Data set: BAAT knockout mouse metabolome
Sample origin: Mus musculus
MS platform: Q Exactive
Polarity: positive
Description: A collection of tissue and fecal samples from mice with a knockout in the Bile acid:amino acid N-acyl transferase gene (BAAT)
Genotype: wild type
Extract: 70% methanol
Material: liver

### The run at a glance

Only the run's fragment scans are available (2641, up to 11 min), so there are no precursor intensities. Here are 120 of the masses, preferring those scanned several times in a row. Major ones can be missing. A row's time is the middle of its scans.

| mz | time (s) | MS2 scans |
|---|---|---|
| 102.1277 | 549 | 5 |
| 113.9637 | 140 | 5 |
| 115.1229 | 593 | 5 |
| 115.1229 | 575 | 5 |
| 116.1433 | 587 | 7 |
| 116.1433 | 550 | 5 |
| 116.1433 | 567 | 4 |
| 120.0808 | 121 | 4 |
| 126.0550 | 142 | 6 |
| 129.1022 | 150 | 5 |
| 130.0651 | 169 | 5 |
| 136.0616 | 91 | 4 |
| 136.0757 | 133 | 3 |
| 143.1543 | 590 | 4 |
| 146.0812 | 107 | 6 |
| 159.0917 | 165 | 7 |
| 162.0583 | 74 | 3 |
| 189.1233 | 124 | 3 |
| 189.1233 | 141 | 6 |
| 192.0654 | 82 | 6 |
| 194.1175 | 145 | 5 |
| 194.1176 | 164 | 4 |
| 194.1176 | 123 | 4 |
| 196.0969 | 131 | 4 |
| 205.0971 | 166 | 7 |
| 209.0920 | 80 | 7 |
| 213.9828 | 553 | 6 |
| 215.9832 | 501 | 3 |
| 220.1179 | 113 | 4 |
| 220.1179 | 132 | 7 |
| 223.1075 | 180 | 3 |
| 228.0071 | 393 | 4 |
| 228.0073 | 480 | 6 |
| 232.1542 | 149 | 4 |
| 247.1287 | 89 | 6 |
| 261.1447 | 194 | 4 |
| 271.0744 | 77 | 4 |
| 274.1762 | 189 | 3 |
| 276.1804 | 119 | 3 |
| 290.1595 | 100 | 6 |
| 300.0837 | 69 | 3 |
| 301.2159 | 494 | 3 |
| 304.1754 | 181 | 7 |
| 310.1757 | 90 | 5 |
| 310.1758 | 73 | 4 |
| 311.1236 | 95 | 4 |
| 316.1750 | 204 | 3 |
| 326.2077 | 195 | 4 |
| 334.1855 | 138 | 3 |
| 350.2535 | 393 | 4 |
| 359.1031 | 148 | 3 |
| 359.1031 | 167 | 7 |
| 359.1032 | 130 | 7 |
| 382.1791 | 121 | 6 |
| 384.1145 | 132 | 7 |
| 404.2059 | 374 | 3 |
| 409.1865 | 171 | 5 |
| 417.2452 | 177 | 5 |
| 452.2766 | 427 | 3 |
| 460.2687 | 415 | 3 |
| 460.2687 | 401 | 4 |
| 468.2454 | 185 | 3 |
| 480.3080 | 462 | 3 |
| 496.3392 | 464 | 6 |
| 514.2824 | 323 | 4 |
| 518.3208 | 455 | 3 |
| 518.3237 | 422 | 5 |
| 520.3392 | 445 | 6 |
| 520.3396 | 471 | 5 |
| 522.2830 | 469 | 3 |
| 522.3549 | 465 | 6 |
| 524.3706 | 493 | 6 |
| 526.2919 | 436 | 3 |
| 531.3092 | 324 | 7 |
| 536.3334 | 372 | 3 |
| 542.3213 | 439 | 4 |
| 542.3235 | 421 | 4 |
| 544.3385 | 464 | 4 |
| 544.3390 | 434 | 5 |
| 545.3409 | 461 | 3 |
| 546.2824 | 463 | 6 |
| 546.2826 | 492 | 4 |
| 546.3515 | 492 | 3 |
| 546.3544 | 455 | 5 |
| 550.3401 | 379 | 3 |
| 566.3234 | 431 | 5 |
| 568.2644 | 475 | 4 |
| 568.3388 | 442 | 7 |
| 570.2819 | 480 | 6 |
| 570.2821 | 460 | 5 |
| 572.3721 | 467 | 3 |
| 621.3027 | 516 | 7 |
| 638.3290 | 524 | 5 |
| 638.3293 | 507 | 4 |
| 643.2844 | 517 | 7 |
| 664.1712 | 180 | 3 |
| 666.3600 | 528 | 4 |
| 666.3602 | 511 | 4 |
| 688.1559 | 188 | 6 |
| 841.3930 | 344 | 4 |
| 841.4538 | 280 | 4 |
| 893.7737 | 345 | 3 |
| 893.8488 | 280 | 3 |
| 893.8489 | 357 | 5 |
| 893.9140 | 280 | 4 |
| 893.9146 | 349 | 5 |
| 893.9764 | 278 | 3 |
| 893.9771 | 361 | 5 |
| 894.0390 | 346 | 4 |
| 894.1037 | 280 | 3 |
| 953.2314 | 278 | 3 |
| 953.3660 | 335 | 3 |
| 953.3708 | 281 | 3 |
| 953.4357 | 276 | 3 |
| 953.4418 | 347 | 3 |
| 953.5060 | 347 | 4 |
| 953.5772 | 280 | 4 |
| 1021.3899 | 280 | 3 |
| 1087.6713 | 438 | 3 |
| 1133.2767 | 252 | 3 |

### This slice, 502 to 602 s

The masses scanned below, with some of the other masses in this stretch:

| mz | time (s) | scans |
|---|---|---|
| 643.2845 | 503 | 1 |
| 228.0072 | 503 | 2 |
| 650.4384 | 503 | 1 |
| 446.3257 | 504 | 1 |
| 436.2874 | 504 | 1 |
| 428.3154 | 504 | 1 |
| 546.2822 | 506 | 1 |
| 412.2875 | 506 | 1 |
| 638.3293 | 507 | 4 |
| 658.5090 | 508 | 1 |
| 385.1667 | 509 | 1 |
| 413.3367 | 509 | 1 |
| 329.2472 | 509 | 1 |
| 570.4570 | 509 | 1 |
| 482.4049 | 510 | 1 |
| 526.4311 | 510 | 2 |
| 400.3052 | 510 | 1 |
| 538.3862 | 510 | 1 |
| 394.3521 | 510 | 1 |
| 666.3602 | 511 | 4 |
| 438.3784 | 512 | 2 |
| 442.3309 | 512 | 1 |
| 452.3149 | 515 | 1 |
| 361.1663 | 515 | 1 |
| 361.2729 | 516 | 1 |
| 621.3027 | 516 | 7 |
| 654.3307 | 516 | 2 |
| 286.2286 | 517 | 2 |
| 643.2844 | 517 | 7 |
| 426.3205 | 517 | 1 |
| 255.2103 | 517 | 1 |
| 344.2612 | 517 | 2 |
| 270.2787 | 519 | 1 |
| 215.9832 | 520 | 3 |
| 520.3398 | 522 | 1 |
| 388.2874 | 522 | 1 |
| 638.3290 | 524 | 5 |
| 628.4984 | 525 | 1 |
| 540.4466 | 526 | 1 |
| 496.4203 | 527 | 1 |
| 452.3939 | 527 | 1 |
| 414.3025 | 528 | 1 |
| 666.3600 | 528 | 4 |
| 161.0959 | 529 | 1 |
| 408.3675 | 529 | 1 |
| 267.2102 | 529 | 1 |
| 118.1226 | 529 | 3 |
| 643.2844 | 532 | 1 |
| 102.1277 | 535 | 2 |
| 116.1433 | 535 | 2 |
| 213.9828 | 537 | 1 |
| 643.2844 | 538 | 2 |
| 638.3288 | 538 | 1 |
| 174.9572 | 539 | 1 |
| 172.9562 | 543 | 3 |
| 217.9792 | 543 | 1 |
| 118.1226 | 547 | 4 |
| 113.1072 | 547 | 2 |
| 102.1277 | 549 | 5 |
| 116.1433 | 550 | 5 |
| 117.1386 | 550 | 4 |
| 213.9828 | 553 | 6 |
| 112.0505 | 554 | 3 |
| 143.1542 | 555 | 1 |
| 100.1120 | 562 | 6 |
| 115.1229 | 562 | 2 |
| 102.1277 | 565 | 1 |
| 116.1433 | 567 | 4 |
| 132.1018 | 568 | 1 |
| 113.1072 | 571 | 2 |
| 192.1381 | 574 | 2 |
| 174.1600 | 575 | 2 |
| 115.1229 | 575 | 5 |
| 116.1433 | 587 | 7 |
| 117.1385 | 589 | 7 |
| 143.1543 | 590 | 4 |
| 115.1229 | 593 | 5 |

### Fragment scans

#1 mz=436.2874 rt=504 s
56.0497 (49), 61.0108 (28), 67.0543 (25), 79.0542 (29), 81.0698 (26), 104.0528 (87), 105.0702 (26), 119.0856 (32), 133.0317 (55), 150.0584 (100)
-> Likely formula C25H41NO3S ([M+H]+, ion C25H42NO3S+). Likely class: Carboxylic acids and derivatives.

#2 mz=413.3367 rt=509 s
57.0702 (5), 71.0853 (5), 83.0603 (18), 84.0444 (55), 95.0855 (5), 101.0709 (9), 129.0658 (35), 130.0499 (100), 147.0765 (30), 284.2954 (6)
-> [M+H]+ of C23H44N2O4; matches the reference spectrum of CCCCCCCCCCCCCCCCCC(=O)NC(CCC(N)=O)C(=O)O. Chain, branch and double-bond positions are not determined.

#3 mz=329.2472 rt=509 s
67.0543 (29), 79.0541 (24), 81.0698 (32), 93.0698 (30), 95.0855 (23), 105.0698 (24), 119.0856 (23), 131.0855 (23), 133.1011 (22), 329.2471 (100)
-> The ion is C22H33O2+. Likely class: Fatty Acyls.

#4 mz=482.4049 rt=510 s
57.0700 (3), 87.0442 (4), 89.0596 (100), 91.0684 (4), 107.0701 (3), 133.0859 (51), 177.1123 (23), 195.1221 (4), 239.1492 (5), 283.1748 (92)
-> Likely formula C25H52O7 ([M+NH4]+, ion C25H56NO7+). Likely class: Organooxygen compounds.
Chance of each structure for C25H52O7 [M+NH4]+: CCCCCCCCCCCCCOCCOCCOCCOCCOCCOCCO, p=0.28 | CCCCCCCCCCCC(C)OCCOCCOCCOCCOCCOCCO (in silico), p=0.06 | something else, p=0.66

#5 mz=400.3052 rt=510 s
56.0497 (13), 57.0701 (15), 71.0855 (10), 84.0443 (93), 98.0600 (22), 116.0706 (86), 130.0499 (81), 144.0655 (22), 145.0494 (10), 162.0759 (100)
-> Likely formula C22H41NO5 ([M+H]+, ion C22H42NO5+). Likely class: Carboxylic acids and derivatives.
Chance of each structure for C22H41NO5 [M+H]+: 2-(hexadecanoylamino)-5-methoxy-5-oxopentanoic acid, CCCCCCCCCCCCCCCC(=O)NC(CCC(=O)OC)C(=O)O, p=0.13 | aminoadipic acid-C16:0, CCCCCCCCCCCCCCCC(=O)NC(CCCC(=O)O)C(=O)O (in silico), p=0.03 | something else, p=0.84

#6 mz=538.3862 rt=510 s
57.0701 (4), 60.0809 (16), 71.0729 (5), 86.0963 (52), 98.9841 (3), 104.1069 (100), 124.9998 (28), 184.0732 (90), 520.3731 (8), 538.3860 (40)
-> Level 3: LPC 19:0 | C27H56NO7P | [M+H]+.

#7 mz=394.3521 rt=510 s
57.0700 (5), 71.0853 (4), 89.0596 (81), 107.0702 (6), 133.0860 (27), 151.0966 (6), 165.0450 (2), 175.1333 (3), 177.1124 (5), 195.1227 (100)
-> Likely formula C21H44O5 ([M+NH4]+, ion C21H48NO5+). Likely class: Organooxygen compounds.
Chance of each structure for C21H44O5 [M+NH4]+: 2-[2-[2-(2-tridecoxyethoxy)ethoxy]ethoxy]ethanol, CCCCCCCCCCCCCOCCOCCOCCOCCO, p=0.13 | 2-[2-[2-(2-tridecan-7-yloxyethoxy)ethoxy]ethoxy]ethanol, CCCCCCC(CCCCCC)OCCOCCOCCOCCO, p=0.06 | CCCCCCCCCCCC(C)OCCOCCOCCOCCO (in silico), p=0.04 | something else, p=0.77

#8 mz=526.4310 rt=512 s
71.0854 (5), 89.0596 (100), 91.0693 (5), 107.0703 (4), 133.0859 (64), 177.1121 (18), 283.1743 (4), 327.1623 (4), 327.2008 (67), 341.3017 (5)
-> Likely formula C27H56O8 ([M+NH4]+, ion C27H60NO8+). Likely class: Organooxygen compounds.
Chance of each structure for C27H56O8 [M+NH4]+: CCCCCCCCCCCCCOCCOCCOCCOCCOCCOCCOCCO, p=0.19 | CCCCCCCCCCCC(C)OCCOCCOCCOCCOCCOCCOCCO (in silico), p=0.10 | something else, p=0.71

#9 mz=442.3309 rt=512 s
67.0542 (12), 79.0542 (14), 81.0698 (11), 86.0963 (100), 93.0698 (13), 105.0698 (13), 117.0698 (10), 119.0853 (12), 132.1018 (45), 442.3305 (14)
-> Likely formula C28H43NO3 ([M+H]+, ion C28H44NO3+). Likely class: Carboxylic acids and derivatives.

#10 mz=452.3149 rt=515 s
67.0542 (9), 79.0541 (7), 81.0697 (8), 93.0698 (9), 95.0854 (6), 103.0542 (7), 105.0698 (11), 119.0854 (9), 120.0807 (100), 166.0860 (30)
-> Likely formula C29H41NO3 ([M+H]+, ion C29H42NO3+). Likely class: Carboxylic acids and derivatives.

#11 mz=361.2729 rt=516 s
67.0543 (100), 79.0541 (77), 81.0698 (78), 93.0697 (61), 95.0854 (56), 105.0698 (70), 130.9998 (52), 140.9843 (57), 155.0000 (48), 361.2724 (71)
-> The ion is C23H37O3+.

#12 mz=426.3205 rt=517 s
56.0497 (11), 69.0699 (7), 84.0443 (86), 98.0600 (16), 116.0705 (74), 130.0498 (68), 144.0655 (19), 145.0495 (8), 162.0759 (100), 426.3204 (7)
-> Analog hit: aminoadipic-acid-C14:0 | CCCCCCCCCCCCCC(=O)NC(CCCC(=O)O)C(=O)O | [M+H]+ | delta +54.0470 | +C4H6. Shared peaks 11, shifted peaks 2. Formula C24H43NO5, [M+H]+.

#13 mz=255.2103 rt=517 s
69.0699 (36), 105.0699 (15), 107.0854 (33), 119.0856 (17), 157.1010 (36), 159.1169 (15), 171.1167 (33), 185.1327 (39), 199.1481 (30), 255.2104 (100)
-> The ion is C19H27+. May be an in-source fragment.

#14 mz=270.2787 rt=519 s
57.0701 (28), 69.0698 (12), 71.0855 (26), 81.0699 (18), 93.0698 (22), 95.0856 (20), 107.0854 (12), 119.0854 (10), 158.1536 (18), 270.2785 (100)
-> The ion is C17H36NO+.

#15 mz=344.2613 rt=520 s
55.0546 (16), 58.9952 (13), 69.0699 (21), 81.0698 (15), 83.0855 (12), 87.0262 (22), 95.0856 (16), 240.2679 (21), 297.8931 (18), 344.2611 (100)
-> Likely formula C19H37NO2S ([M+H]+, ion C19H38NO2S+). Likely class: Carboxylic acids and derivatives.
Chance of each structure for C19H37NO2S [M+H]+: CCCCCCCCCCCCCCCC1NC(C(=O)O)CS1 (in silico), p=0.21 | something else, p=0.79

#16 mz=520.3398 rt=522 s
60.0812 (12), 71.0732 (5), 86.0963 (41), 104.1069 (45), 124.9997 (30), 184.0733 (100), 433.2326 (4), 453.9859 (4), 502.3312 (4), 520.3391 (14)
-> [M+H]+ of LPC 18:2, C26H50NO7P (rule-based lipid annotation).

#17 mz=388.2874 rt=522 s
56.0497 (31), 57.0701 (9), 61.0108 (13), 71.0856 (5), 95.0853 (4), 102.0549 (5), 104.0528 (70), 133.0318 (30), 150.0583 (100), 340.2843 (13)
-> [M+H]+ of Met-C16:0 (C21H41NO3S); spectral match. CCCCCCCCCCCCCCCC(=O)NC(CCSC)C(=O)O Chain, branch and double-bond positions are not determined.

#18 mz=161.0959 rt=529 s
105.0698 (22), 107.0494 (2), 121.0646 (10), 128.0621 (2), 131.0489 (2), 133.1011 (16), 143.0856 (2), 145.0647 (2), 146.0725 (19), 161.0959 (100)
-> The ion is C11H13O+.

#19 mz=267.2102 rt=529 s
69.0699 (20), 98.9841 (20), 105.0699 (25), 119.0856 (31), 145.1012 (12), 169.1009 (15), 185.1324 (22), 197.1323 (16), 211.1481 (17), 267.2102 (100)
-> The ion is C20H27+.

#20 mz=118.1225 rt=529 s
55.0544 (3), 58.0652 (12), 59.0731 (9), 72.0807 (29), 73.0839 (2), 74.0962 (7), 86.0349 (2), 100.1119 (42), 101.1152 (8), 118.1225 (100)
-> Likely formula C6H15NO ([M+H]+, ion C6H16NO+).
Chance of each structure for C6H15NO [M+H]+: N,N-Diethylethanolamine, CCN(CC)CCO, p=0.38 | 3-(ethylamino)butan-2-ol, CCNC(C)C(C)O, p=0.07 | something else, p=0.55

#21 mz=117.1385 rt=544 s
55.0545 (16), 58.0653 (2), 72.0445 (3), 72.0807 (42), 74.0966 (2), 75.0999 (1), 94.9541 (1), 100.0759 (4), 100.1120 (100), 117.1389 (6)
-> Likely formula C6H16N2 ([M+H]+, ion C6H17N2+). Likely class: Organonitrogen compounds.

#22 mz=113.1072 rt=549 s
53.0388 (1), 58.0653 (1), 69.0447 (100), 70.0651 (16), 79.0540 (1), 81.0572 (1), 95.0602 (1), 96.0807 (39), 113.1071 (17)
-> Likely formula C6H12N2 ([M+H]+, ion C6H13N2+).

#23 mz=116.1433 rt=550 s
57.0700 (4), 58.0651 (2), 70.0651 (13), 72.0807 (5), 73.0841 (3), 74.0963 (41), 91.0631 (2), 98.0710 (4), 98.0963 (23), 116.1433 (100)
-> Likely formula C7H17N ([M+H]+, ion C7H18N+). Likely class: Organonitrogen compounds.
Chance of each structure for C7H17N [M+H]+: N,N-diethylpropan-2-amine, CCN(CC)C(C)C, p=0.10 | CCCN(CC)CC, p=0.06 | something else, p=0.84

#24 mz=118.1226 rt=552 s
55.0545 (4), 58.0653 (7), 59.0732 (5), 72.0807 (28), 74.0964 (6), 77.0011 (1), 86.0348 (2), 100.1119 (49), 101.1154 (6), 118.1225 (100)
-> Likely formula C6H15NO ([M+H]+, ion C6H16NO+).
Chance of each structure for C6H15NO [M+H]+: N,N-Diethylethanolamine, CCN(CC)CCO, p=0.38 | 3-(ethylamino)butan-2-ol, CCNC(C)C(C)O, p=0.07 | something else, p=0.55

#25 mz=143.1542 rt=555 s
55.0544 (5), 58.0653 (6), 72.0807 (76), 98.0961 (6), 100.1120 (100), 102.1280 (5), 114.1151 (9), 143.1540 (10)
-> The ion is C8H19N2+.

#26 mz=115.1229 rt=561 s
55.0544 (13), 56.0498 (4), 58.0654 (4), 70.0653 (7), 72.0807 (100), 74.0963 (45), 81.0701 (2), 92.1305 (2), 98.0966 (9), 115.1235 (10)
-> The ion is C6H15N2+.

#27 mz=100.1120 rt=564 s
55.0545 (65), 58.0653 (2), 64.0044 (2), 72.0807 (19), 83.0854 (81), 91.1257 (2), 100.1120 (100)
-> The ion is C6H14N+. Likely class: Organonitrogen compounds. May be an in-source fragment.

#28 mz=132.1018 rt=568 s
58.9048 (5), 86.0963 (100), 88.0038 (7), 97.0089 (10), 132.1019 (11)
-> Likely formula C6H13NO2 ([M+H]+, ion C6H14NO2+). Likely class: Carboxylic acids and derivatives.
Chance of each structure for C6H13NO2 [M+H]+: Leucine, CC(C)CC(N)C(=O)O, p=0.32 | something else, p=0.68

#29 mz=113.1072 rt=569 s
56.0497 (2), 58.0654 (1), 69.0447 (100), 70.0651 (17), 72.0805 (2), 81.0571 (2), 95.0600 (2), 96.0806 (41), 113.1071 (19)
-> Likely formula C6H12N2 ([M+H]+, ion C6H13N2+).

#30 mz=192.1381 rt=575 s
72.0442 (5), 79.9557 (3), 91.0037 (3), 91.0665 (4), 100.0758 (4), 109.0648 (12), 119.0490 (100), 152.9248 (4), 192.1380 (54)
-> The ion is C12H18NO+. Likely class: Benzene and substituted derivatives.

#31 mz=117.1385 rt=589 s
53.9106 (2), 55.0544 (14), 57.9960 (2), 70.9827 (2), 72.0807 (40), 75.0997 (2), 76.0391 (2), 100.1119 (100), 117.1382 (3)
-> Likely formula C6H16N2 ([M+H]+, ion C6H17N2+). Likely class: Organonitrogen compounds.

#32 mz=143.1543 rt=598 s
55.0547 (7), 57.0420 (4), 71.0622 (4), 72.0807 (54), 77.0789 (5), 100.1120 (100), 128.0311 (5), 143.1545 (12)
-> The ion is C8H19N2+.

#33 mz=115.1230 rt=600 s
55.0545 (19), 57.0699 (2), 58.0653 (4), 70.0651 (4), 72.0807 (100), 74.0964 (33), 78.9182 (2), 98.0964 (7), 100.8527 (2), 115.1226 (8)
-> The ion is C6H15N2+.

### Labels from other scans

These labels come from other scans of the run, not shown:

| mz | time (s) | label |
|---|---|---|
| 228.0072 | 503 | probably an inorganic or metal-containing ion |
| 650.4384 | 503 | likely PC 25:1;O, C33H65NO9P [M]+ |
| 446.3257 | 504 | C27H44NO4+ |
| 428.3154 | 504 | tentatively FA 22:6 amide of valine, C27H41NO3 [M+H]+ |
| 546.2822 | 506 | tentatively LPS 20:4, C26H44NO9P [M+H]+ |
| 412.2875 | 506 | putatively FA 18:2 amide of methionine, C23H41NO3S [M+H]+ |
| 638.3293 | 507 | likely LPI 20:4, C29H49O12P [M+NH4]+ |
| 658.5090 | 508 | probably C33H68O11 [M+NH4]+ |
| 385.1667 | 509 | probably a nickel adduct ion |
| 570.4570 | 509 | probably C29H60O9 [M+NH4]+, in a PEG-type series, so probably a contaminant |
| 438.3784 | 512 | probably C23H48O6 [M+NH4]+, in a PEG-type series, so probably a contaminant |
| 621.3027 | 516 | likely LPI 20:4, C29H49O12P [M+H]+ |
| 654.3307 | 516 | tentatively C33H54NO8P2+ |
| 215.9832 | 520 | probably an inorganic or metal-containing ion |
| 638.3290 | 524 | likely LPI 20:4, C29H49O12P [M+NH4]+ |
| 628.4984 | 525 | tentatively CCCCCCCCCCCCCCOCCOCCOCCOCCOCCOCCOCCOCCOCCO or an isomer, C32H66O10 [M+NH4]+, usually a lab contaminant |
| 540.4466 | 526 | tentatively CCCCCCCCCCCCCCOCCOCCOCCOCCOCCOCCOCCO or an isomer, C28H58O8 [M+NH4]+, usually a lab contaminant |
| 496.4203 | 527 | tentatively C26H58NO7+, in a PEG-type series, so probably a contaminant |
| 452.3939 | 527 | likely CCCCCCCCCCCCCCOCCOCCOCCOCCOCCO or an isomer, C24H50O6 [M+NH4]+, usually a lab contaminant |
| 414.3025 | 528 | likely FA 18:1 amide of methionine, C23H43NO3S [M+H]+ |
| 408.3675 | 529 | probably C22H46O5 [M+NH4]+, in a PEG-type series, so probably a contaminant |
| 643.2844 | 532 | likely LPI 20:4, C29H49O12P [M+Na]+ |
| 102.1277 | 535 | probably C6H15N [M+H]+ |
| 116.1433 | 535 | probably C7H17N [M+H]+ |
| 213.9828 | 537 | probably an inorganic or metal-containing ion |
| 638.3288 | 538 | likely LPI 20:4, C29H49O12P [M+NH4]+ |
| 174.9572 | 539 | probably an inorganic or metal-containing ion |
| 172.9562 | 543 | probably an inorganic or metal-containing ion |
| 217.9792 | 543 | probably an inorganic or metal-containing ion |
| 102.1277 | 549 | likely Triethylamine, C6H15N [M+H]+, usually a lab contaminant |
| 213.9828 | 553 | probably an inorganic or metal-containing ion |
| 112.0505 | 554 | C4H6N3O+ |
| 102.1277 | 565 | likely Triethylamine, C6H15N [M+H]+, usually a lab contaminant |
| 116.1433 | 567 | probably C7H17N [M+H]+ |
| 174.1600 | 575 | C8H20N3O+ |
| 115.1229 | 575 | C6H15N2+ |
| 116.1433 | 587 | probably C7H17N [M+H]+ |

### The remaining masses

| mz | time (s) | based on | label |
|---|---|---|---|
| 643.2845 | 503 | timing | probably [M+Na]+ of the molecule that gives 638.3293 (likely LPI 20:4) |
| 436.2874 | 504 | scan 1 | probably C25H41NO3S [M+H]+ |
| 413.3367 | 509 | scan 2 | putatively CCCCCCCCCCCCCCCCCC(=O)NC(CCC(N)=O)C(=O)O or an isomer, C23H44N2O4 [M+H]+ |
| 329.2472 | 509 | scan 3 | C22H33O2+ |
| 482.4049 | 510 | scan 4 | probably C25H52O7 [M+NH4]+, in a PEG-type series, so probably a contaminant |
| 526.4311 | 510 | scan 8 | probably C27H56O8 [M+NH4]+, in a PEG-type series, so probably a contaminant |
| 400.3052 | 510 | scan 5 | probably C22H41NO5 [M+H]+ |
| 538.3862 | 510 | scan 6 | LPC 19:0, C27H56NO7P [M+H]+ |
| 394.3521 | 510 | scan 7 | probably C21H44O5 [M+NH4]+, in a PEG-type series, so probably a contaminant |
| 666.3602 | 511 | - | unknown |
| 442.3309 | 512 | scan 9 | probably C28H43NO3 [M+H]+ |
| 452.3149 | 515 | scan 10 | probably C29H41NO3 [M+H]+ |
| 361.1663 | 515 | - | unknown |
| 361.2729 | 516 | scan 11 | C23H37O3+ |
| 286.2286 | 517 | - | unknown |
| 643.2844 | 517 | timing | probably [M+Na]+ of the molecule that gives 621.3027 (likely LPI 20:4) |
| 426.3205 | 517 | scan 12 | probably C24H43NO5 [M+H]+ |
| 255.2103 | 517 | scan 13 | C19H27+ |
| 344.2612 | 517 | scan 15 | probably C19H37NO2S [M+H]+ |
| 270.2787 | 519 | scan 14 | C17H36NO+ |
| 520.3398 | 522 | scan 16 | LPC 18:2, C26H50NO7P [M+H]+ |
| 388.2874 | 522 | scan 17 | putatively Met-C16:0 or an isomer, C21H41NO3S [M+H]+ |
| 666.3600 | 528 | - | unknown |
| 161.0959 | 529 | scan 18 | C11H13O+ |
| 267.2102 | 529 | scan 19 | C20H27+ |
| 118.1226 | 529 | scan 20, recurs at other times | probably C6H15NO [M+H]+ (perhaps background, or a peak's tail) |
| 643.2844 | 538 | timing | probably [M+Na]+ of the molecule that gives 638.3288 (likely LPI 20:4) |
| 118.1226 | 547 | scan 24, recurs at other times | probably C6H15NO [M+H]+ (perhaps background, or a peak's tail) |
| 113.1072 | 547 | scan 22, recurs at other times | probably C6H12N2 [M+H]+ (perhaps background, or a peak's tail) |
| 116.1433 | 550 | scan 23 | probably C7H17N [M+H]+ |
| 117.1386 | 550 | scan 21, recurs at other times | probably C6H16N2 [M+H]+ (perhaps background, or a peak's tail) |
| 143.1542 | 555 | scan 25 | C8H19N2+ |
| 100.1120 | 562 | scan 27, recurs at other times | C6H14N+ (perhaps background, or a peak's tail) |
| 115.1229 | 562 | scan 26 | C6H15N2+ |
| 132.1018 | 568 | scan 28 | probably C6H13NO2 [M+H]+ |
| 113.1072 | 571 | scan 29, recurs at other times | probably C6H12N2 [M+H]+ (perhaps background, or a peak's tail) |
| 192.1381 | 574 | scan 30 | C12H18NO+ |
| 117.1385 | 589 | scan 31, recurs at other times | probably C6H16N2 [M+H]+ (perhaps background, or a peak's tail) |
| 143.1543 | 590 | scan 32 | C8H19N2+ |
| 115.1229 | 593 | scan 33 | C6H15N2+ |

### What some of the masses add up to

- At 507 s, 2 masses probably come from one molecule, likely LPI 20:4 (C29H49O12P): 638.3293 [M+NH4]+ and 643.2845 [M+Na]+.
- At 516 s, 2 masses probably come from one molecule, likely LPI 20:4 (C29H49O12P): 621.3027 [M+H]+ and 643.2844 [M+Na]+.
- At 538 s, 2 masses probably come from one molecule, likely LPI 20:4 (C29H49O12P): 638.3288 [M+NH4]+ and 643.2844 [M+Na]+.